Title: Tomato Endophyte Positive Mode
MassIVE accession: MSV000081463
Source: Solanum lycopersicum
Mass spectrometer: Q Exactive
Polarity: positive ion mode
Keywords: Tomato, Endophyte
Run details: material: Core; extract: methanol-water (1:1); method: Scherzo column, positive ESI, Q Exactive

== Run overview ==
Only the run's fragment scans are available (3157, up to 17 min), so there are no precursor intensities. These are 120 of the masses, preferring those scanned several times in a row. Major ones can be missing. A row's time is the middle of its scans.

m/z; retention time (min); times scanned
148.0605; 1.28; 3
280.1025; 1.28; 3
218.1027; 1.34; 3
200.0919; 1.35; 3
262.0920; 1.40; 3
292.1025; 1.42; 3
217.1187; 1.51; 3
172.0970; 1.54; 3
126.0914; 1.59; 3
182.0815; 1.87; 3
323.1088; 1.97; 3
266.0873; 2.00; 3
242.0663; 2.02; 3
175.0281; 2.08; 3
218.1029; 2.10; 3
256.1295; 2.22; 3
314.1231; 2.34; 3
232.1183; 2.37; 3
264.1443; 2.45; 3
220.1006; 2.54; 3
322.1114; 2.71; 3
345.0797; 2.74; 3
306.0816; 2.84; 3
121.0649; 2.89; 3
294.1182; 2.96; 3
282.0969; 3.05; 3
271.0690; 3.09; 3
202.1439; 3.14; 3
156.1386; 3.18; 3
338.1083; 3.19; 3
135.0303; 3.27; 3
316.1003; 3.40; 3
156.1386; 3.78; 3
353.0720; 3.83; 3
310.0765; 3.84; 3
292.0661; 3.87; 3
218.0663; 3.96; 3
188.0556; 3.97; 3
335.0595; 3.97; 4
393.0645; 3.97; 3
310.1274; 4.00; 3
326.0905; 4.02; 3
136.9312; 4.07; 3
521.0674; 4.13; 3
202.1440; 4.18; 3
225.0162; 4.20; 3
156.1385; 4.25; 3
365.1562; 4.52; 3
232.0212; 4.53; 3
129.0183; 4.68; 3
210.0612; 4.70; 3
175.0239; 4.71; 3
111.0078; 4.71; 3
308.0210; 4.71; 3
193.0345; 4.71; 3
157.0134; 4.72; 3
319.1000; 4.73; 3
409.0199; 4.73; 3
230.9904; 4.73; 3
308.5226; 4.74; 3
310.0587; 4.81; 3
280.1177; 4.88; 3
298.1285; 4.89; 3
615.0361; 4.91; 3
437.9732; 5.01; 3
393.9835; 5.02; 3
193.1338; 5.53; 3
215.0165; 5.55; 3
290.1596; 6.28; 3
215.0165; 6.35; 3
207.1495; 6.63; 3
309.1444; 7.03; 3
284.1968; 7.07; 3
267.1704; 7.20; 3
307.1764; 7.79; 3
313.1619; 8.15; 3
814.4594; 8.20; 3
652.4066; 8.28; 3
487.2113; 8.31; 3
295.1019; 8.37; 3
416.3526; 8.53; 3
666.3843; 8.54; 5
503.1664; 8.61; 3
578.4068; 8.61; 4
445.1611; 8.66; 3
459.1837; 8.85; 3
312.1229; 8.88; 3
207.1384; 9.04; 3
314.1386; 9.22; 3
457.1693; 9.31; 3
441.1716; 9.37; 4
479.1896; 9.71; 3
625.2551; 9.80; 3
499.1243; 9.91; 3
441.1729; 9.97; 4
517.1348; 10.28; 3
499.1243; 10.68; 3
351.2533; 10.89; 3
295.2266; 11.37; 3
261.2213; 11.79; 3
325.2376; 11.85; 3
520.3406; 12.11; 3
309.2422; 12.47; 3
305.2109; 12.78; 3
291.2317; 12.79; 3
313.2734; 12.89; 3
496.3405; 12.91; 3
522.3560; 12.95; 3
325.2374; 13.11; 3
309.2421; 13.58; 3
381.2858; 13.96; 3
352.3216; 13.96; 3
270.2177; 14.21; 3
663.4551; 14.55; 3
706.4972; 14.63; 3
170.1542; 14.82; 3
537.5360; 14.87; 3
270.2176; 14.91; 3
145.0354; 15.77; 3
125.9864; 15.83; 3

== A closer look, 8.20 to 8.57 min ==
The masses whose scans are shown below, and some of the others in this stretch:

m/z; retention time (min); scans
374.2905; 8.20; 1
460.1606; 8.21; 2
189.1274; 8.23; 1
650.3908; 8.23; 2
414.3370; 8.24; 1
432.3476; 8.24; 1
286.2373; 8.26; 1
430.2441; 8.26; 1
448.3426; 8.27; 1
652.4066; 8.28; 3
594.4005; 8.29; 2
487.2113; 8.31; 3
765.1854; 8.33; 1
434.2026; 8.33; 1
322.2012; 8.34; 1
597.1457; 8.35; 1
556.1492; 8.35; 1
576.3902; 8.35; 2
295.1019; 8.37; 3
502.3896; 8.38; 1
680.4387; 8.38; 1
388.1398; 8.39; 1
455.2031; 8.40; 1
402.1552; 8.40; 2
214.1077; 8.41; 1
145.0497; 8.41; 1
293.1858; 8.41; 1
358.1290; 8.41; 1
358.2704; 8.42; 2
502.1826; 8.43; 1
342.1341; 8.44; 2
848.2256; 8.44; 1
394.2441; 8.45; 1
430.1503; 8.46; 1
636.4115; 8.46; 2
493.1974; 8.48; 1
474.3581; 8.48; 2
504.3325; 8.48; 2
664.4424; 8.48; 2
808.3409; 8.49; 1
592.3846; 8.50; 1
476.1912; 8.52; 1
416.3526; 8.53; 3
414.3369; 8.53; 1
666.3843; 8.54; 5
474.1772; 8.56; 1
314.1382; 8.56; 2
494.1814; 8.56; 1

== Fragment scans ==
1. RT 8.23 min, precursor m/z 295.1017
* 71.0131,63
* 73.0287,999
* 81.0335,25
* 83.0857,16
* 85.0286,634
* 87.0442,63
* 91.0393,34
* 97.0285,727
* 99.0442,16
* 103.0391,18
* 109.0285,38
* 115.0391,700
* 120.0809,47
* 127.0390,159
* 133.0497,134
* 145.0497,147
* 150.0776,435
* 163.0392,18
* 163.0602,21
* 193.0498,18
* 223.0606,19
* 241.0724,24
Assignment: Tentative composition C11H19O9+.
Structure candidates for C11H20O10 [M+H-H2O]+, most likely first: Vicianose, OC1COC(OCC2OC(O)C(O)C(O)C2O)C(O)C1O: 29%; not listed: 71%
Peaks: m/z 145.0497 C6H9O4+; m/z 133.0497 C5H9O4+; m/z 127.0390 C6H7O3+; m/z 115.0391 C5H7O3+; m/z 97.0285 C5H5O2+; m/z 87.0442 C4H7O2+; m/z 85.0286 C4H5O2+; m/z 73.0287 C3H5O2+; m/z 71.0131 C3H3O2+

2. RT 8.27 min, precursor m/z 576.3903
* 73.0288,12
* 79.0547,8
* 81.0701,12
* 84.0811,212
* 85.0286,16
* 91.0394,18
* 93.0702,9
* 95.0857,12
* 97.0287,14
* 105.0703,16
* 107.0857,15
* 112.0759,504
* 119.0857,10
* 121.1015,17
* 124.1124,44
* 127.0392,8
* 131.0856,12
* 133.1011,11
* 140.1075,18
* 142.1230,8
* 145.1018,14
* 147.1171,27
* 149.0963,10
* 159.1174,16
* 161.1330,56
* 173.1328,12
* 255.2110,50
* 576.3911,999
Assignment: Tentative composition C33H54NO7+.
Peaks: m/z 576.3911 C33H54NO7+ (precursor); m/z 255.2110 C19H27+; m/z 161.1330 C12H17+; m/z 147.1171 C11H15+; m/z 124.1124 C8H14N+; m/z 112.0759 C6H10NO+; m/z 84.0811 C5H10N+

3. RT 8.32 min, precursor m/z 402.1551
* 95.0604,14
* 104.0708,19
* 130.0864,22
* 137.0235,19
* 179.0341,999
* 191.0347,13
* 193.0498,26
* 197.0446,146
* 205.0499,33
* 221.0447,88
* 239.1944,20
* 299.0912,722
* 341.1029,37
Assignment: Tentative composition C21H24NO7+.
Peaks: m/z 299.0912 C17H15O5+; m/z 221.0447 C11H9O5+; m/z 197.0446 C9H9O5+; m/z 179.0341 C9H7O4+

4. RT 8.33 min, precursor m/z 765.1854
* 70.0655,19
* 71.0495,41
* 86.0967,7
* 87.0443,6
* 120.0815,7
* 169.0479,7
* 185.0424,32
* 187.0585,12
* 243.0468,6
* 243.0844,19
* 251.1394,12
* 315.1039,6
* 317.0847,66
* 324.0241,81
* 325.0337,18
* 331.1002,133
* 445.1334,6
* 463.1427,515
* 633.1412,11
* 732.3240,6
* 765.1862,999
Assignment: Ion C32H38NaO20+, likely [M+Na]+ of C32H38O20; structure open. Likely class: Flavonoids.
Structure candidates for C32H38O20 [M+Na]+, most likely first: CC1OC(OCC2OC(Oc3c(-c4ccc(O)c(O)c4)oc4cc(O)cc(O)c4c3=O)C(OC3OCC(O)(CO)C3O)C(O)C2O)C(O)C(O)C1O: 15%; CC1OC(OCC2OC(Oc3c(-c4ccc(O)c(O)c4)oc4cc(O)cc(O)c4c3=O)C(O)C(OC3OCC(O)(CO)C3O)C2O)C(O)C(O)C1O: 12%; quercetin 3-(2G-xylosylrutinoside), CC1OC(OCC2OC(Oc3c(-c4ccc(O)c(O)c4)oc4cc(O)cc(O)c4c3=O)C(OC3OCC(O)C(O)C3O)C(O)C2O)C(O)C(O)C1O: 7%; not listed: 66%
Peaks: m/z 765.1862 C32H38NaO20+ (precursor); m/z 463.1427 C17H28NaO13+; m/z 331.1002 C12H20NaO9+; m/z 324.0241 C15H9NaO7+•; m/z 317.0847 C11H18NaO9+; m/z 185.0424 C6H10NaO5+; m/z 71.0495 C4H7O+

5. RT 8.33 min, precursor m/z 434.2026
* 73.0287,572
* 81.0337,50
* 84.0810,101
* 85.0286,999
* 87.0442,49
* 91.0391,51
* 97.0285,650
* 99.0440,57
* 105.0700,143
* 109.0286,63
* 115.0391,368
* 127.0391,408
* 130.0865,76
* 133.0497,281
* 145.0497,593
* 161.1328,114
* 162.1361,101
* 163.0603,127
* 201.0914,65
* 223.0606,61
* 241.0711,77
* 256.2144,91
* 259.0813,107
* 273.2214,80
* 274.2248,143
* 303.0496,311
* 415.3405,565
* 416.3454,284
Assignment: The ion is C19H32NO10+. Likely class: Organooxygen compounds.
Peaks: m/z 259.0813 C11H15O7+; m/z 241.0711 C11H13O6+; m/z 223.0606 C11H11O5+; m/z 201.0914 C13H13O2+; m/z 163.0603 C6H11O5+; m/z 161.1328 C12H17+; m/z 145.0497 C6H9O4+; m/z 133.0497 C5H9O4+; m/z 127.0391 C6H7O3+; m/z 115.0391 C5H7O3+; m/z 109.0286 C6H5O2+; m/z 105.0700 C8H9+; m/z 99.0440 C5H7O2+; m/z 97.0285 C5H5O2+; m/z 91.0391 C3H7O3+; m/z 87.0442 C4H7O2+; m/z 85.0286 C4H5O2+; m/z 81.0337 C5H5O+; m/z 73.0287 C3H5O2+

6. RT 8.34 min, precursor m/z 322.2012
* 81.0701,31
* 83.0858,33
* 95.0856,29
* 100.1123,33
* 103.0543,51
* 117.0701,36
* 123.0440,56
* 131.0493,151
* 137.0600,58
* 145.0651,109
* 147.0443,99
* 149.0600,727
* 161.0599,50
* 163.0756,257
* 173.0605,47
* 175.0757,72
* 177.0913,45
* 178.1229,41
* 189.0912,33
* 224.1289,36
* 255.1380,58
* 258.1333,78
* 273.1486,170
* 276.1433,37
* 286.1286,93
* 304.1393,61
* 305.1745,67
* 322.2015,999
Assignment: The ion is C18H28NO4+.
Peaks: m/z 322.2015 C18H28NO4+ (precursor); m/z 305.1745 C18H25O4+ loss of NH3; m/z 273.1486 C17H21O3+; m/z 255.1380 C17H19O2+; m/z 224.1289 C12H18NO3+ loss of C6H10O; m/z 189.0912 C12H13O2+; m/z 178.1229 C11H16NO+; m/z 177.0913 C11H13O2+; m/z 175.0757 C11H11O2+; m/z 173.0605 C11H9O2+; m/z 163.0756 C10H11O2+; m/z 161.0599 C10H9O2+; m/z 149.0600 C9H9O2+; m/z 147.0443 C9H7O2+; m/z 145.0651 C10H9O+; m/z 137.0600 C8H9O2+; m/z 131.0493 C9H7O+; m/z 123.0440 C7H7O2+; m/z 117.0701 C9H9+; m/z 103.0543 C8H7+; m/z 100.1123 C6H14N+; m/z 83.0858 C6H11+; m/z 81.0701 C6H9+

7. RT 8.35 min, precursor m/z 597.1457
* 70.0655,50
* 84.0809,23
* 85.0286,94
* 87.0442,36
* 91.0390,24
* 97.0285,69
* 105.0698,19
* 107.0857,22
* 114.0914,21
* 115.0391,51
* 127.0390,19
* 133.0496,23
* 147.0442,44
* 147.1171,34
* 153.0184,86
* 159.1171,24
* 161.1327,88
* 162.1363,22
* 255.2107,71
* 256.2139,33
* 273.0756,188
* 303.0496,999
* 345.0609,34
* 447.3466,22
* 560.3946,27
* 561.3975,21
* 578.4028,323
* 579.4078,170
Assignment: The ion is C26H29O16+. Likely class: Flavonoids.
Peaks: m/z 303.0496 C15H11O7+; m/z 273.0756 C15H13O5+; m/z 161.1327 C12H17+; m/z 153.0184 C7H5O4+; m/z 147.0442 C9H7O2+; m/z 115.0391 C5H7O3+; m/z 97.0285 C5H5O2+; m/z 85.0286 C4H5O2+

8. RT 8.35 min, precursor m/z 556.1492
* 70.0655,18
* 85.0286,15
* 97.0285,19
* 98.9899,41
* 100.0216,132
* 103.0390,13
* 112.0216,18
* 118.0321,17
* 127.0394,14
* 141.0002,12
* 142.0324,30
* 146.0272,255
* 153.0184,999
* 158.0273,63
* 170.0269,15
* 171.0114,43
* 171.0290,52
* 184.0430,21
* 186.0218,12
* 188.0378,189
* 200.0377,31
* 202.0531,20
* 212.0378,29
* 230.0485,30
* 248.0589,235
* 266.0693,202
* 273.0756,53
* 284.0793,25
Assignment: Tentative formulas, best first: C24H30NO12S+, score 0.15. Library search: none.

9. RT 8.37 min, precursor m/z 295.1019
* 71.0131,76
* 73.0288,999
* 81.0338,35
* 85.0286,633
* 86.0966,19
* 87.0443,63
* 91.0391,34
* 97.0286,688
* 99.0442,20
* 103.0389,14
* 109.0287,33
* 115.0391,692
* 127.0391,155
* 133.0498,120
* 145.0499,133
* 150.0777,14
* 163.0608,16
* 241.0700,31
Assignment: The ion is C11H19O9+.
Peaks: m/z 145.0499 C6H9O4+; m/z 133.0498 C5H9O4+; m/z 127.0391 C6H7O3+; m/z 115.0391 C5H7O3+; m/z 97.0286 C5H5O2+; m/z 87.0443 C4H7O2+; m/z 85.0286 C4H5O2+; m/z 73.0288 C3H5O2+; m/z 71.0131 C3H3O2+

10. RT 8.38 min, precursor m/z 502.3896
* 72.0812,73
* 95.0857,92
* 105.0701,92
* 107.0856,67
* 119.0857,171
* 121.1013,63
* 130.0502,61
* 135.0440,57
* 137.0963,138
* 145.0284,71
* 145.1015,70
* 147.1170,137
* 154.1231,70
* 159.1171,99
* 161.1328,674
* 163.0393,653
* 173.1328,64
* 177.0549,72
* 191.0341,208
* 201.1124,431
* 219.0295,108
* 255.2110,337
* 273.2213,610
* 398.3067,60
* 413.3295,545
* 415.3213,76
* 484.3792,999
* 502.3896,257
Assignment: Tentative composition C31H52NO4+. Likely class: Steroids and steroid derivatives.
Peaks: m/z 502.3896 C31H52NO4+ (precursor); m/z 484.3792 C31H50NO3+ loss of H2O; m/z 415.3213 C27H43O3+ loss of C4H9NO; m/z 413.3295 C27H43NO2+•; m/z 398.3067 C26H40NO2+; m/z 273.2213 C19H29O+; m/z 255.2110 C19H27+; m/z 201.1124 C10H17O4+; m/z 191.0341 C10H7O4+; m/z 177.0549 C10H9O3+; m/z 173.1328 C13H17+; m/z 163.0393 C9H7O3+; m/z 161.1328 C12H17+; m/z 159.1171 C12H15+; m/z 154.1231 C9H16NO+; m/z 147.1170 C11H15+; m/z 145.1015 C11H13+; m/z 145.0284 C9H5O2+; m/z 137.0963 C9H13O+; m/z 135.0440 C8H7O2+; m/z 130.0502 C5H8NO3+; m/z 121.1013 C9H13+; m/z 119.0857 C9H11+; m/z 107.0856 C8H11+; m/z 105.0701 C8H9+; m/z 95.0857 C7H11+; m/z 72.0812 C4H10N+

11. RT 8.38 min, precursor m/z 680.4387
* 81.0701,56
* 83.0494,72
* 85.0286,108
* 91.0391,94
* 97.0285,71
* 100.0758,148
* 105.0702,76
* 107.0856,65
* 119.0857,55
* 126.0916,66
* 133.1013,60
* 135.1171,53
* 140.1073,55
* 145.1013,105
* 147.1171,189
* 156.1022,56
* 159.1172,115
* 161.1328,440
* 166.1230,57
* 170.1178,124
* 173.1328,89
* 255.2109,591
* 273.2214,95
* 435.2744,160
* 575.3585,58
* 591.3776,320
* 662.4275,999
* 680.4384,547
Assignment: Tentative composition C37H62NO10+.
Peaks: m/z 680.4384 C37H62NO10+ (precursor); m/z 662.4275 C37H60NO9+ loss of H2O; m/z 591.3776 C33H53NO8+•; m/z 575.3585 C33H51O8+; m/z 435.2744 C25H39O6+; m/z 273.2214 C19H29O+; m/z 255.2109 C19H27+; m/z 173.1328 C13H17+; m/z 170.1178 C9H16NO2+; m/z 166.1230 C10H16NO+; m/z 161.1328 C12H17+; m/z 159.1172 C12H15+; m/z 156.1022 C8H14NO2+; m/z 147.1171 C11H15+; m/z 145.1013 C11H13+; m/z 140.1073 C8H14NO+; m/z 135.1171 C10H15+; m/z 133.1013 C10H13+; m/z 126.0916 C7H12NO+; m/z 119.0857 C9H11+; m/z 107.0856 C8H11+; m/z 105.0702 C8H9+; m/z 100.0758 C5H10NO+; m/z 97.0285 C5H5O2+; m/z 91.0391 C3H7O3+; m/z 85.0286 C4H5O2+; m/z 83.0494 C5H7O+; m/z 81.0701 C6H9+

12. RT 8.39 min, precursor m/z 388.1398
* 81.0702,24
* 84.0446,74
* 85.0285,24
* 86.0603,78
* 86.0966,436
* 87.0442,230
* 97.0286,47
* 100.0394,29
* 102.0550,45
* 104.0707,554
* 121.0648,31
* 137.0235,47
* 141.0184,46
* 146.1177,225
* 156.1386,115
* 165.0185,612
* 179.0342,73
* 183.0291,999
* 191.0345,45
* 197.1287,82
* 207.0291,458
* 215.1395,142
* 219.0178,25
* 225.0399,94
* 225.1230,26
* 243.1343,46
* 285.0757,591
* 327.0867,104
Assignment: Tentative formulas, best first: C20H22NO7+, score 0.88. If C20H22NO7+: fragment formulas: 327.0867 C18H15O6+, 285.0757 C16H13O5+, 225.0399 C10H9O6+, 207.0291 C10H7O5+, 191.0345 C10H7O4+, 183.0291 C8H7O5+, 179.0342 C9H7O4+, 165.0185 C8H5O4+, 141.0184 C6H5O4+, 137.0235 C7H5O3+, 104.0707 C4H10NO2+, 102.0550 C4H8NO2+, 97.0286 C5H5O2+, 87.0442 C4H7O2+, 86.0966 C5H12N+, 86.0603 C4H8NO+, 84.0446 C4H6NO+. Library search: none.

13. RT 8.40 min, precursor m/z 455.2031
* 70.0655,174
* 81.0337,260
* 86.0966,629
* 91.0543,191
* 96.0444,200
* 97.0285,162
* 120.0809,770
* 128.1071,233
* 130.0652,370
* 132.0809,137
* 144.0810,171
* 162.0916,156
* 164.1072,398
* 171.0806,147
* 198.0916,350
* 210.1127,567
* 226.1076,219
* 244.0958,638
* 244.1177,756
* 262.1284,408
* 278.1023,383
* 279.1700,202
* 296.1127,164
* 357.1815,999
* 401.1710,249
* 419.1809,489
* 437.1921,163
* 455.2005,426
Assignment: Ion C21H31N2O9+, likely [M+H]+ of C21H30N2O9; structure open. Likely class: Carboxylic acids and derivatives.
Peaks: m/z 455.2005 C21H31N2O9+ (precursor); m/z 437.1921 C21H29N2O8+ loss of H2O; m/z 419.1809 C21H27N2O7+ loss of 2 H2O; m/z 401.1710 C21H25N2O6+ loss of 3 H2O; m/z 357.1815 C20H25N2O4+; m/z 296.1127 C14H18NO6+; m/z 279.1700 C15H23N2O3+; m/z 278.1023 C14H16NO5+; m/z 262.1284 C11H20NO6+; m/z 244.1177 C11H18NO5+; m/z 226.1076 C11H16NO4+; m/z 210.1127 C11H16NO3+; m/z 198.0916 C13H12NO+; m/z 171.0806 C12H11O+; m/z 164.1072 C10H14NO+; m/z 162.0916 C10H12NO+; m/z 144.0810 C10H10N+; m/z 132.0809 C9H10N+; m/z 130.0652 C9H8N+; m/z 128.1071 C7H14NO+; m/z 120.0809 C8H10N+; m/z 97.0285 C5H5O2+; m/z 96.0444 C5H6NO+; m/z 91.0543 C7H7+; m/z 86.0966 C5H12N+; m/z 81.0337 C5H5O+; m/z 70.0655 C4H8N+

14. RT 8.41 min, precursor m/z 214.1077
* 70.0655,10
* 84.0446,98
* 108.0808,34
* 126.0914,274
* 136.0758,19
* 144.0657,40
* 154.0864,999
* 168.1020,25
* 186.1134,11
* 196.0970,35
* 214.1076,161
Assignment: The ion is C10H16NO4+. Likely class: Carboxylic acids and derivatives.
Peaks: m/z 214.1076 C10H16NO4+ (precursor); m/z 154.0864 C8H12NO2+ loss of C2H4O2; m/z 144.0657 C6H10NO3+ loss of C4H6O; m/z 126.0914 C7H12NO+ loss of C3H4O3; m/z 84.0446 C4H6NO+

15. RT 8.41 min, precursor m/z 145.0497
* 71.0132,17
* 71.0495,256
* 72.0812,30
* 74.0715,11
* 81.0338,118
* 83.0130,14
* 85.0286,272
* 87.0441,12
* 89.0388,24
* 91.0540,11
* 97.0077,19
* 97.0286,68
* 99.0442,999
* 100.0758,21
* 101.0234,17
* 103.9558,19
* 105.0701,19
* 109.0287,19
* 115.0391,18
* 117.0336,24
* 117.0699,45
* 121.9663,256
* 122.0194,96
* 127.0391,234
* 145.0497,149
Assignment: The ion is C6H9O4+.
Peaks: m/z 145.0497 C6H9O4+ (precursor); m/z 127.0391 C6H7O3+ loss of H2O; m/z 99.0442 C5H7O2+ loss of CH2O2; m/z 97.0286 C5H5O2+ loss of CH4O2; m/z 85.0286 C4H5O2+ loss of C2H4O2; m/z 81.0338 C5H5O+ loss of CH2O2 + H2O; m/z 71.0495 C4H7O+ loss of C2H2O3

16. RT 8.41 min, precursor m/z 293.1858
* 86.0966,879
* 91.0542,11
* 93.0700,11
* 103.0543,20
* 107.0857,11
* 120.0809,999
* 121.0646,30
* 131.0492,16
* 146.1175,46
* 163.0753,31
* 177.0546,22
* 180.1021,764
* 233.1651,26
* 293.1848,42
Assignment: Likely COC(=O)C(Cc1ccccc1)NC(=O)C(N)CC(C)C or a close isomer (C16H24N2O3, [M+H]+). Likely class: Carboxylic acids and derivatives.
Peaks: m/z 293.1848 C16H25N2O3+ (precursor); m/z 180.1021 C10H14NO2+; m/z 146.1175 C7H16NO2+; m/z 120.0809 C8H10N+; m/z 86.0966 C5H12N+

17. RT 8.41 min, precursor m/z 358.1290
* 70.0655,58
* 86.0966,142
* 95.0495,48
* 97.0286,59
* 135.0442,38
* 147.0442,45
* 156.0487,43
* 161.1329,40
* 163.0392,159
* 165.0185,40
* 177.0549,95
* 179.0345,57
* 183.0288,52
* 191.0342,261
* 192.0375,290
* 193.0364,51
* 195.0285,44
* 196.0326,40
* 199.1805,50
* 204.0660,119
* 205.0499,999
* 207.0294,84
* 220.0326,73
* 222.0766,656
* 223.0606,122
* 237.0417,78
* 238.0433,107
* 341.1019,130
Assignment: Tentative composition C19H20NO6+.
Peaks: m/z 341.1019 C19H17O6+ loss of NH3; m/z 223.0606 C11H11O5+; m/z 222.0766 C11H12NO4+; m/z 207.0294 C10H7O5+; m/z 205.0499 C11H9O4+; m/z 204.0660 C11H10NO3+; m/z 195.0285 C9H7O5+; m/z 191.0342 C10H7O4+; m/z 183.0288 C8H7O5+; m/z 179.0345 C9H7O4+; m/z 177.0549 C10H9O3+; m/z 163.0392 C9H7O3+; m/z 147.0442 C9H7O2+; m/z 97.0286 C5H5O2+; m/z 95.0495 C6H7O+; m/z 86.0966 C5H12N+; m/z 70.0655 C4H8N+

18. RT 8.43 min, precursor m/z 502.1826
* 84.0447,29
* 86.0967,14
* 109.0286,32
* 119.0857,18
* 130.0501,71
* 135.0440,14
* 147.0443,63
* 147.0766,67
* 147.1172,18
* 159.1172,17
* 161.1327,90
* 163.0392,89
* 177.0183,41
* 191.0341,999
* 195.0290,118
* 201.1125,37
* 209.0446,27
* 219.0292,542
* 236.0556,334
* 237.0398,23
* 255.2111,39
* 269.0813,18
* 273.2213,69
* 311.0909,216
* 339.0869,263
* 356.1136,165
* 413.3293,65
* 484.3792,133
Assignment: Small ions: 161.1327 C12H17+, 147.0766 C5H11N2O3+, 130.0501 C5H8NO3+. Tentative formulas, best first: C24H28N3O9+, score 0.26. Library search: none.

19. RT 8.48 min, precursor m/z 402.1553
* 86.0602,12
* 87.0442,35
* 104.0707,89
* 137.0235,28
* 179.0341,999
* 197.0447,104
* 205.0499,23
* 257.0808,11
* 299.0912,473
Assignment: Tentative composition C21H24NO7+.
Peaks: m/z 299.0912 C17H15O5+; m/z 197.0447 C9H9O5+; m/z 179.0341 C9H7O4+; m/z 104.0707 C4H10NO2+

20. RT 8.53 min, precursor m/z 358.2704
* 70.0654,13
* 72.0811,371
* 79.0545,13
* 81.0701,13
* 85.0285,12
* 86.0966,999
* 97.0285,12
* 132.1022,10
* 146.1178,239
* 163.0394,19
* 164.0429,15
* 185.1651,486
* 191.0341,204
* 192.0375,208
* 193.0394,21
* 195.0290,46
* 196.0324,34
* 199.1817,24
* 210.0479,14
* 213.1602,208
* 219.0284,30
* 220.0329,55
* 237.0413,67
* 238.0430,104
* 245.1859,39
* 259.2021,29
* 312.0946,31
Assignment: Ion C18H36N3O4+, likely [M+H]+ of C18H35N3O4; structure open. Likely class: Polypeptides.
Peaks: m/z 213.1602 C11H21N2O2+; m/z 185.1651 C10H21N2O+; m/z 146.1178 C7H16NO2+; m/z 86.0966 C5H12N+; m/z 72.0811 C4H10N+

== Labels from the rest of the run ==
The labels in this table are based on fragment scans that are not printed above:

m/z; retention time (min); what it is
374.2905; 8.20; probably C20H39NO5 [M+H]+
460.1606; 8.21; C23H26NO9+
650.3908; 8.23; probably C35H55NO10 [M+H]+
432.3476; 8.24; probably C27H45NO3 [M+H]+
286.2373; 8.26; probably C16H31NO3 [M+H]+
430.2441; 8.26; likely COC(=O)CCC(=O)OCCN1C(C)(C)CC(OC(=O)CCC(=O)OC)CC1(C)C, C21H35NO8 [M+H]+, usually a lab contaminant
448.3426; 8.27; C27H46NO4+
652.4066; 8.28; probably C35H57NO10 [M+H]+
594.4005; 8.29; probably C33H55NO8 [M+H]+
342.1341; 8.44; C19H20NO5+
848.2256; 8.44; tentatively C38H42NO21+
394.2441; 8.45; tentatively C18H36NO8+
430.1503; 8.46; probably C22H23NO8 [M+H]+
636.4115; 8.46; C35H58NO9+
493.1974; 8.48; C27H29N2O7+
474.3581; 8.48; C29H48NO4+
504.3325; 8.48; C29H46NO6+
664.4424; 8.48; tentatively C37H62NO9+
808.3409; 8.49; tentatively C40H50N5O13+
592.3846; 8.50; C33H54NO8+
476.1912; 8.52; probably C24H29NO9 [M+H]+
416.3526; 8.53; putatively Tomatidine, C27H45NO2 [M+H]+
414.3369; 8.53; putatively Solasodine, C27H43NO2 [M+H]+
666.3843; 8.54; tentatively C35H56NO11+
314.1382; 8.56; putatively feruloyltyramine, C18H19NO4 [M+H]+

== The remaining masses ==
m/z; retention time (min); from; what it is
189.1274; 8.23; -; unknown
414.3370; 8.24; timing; probably [M+H-H2O]+ of the molecule that gives 432.3476 (C27H45NO3)
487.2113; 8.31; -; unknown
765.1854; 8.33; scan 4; probably C32H38O20 [M+Na]+
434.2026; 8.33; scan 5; C19H32NO10+
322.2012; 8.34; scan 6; C18H28NO4+
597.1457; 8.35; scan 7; C26H29O16+
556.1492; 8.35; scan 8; unknown
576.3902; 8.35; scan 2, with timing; probably [M+H-H2O]+ of the molecule that gives 594.4005 (C33H55NO8)
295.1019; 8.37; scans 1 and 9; tentatively C11H19O9+
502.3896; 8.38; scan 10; tentatively C31H52NO4+
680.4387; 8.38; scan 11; tentatively C37H62NO10+
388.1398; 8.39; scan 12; unknown
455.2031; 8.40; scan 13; probably C21H30N2O9 [M+H]+
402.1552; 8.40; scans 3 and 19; tentatively C21H24NO7+
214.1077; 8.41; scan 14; C10H16NO4+
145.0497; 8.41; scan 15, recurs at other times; C6H9O4+ (perhaps background, or a peak's tail)
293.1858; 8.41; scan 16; likely COC(=O)C(Cc1ccccc1)NC(=O)C(N)CC(C)C or an isomer, C16H24N2O3 [M+H]+
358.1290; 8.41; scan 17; tentatively C19H20NO6+
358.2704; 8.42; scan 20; probably C18H35N3O4 [M+H]+
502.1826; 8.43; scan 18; unknown
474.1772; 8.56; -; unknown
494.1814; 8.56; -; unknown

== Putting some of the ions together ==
- At 8.24 min, 2 masses probably come from one molecule, C27H45NO3: 432.3476 [M+H]+ and 414.3370 [M+H-H2O]+.
- At 8.29 min, 2 masses probably come from one molecule, C33H55NO8: 594.4005 [M+H]+ and 576.3902 [M+H-H2O]+.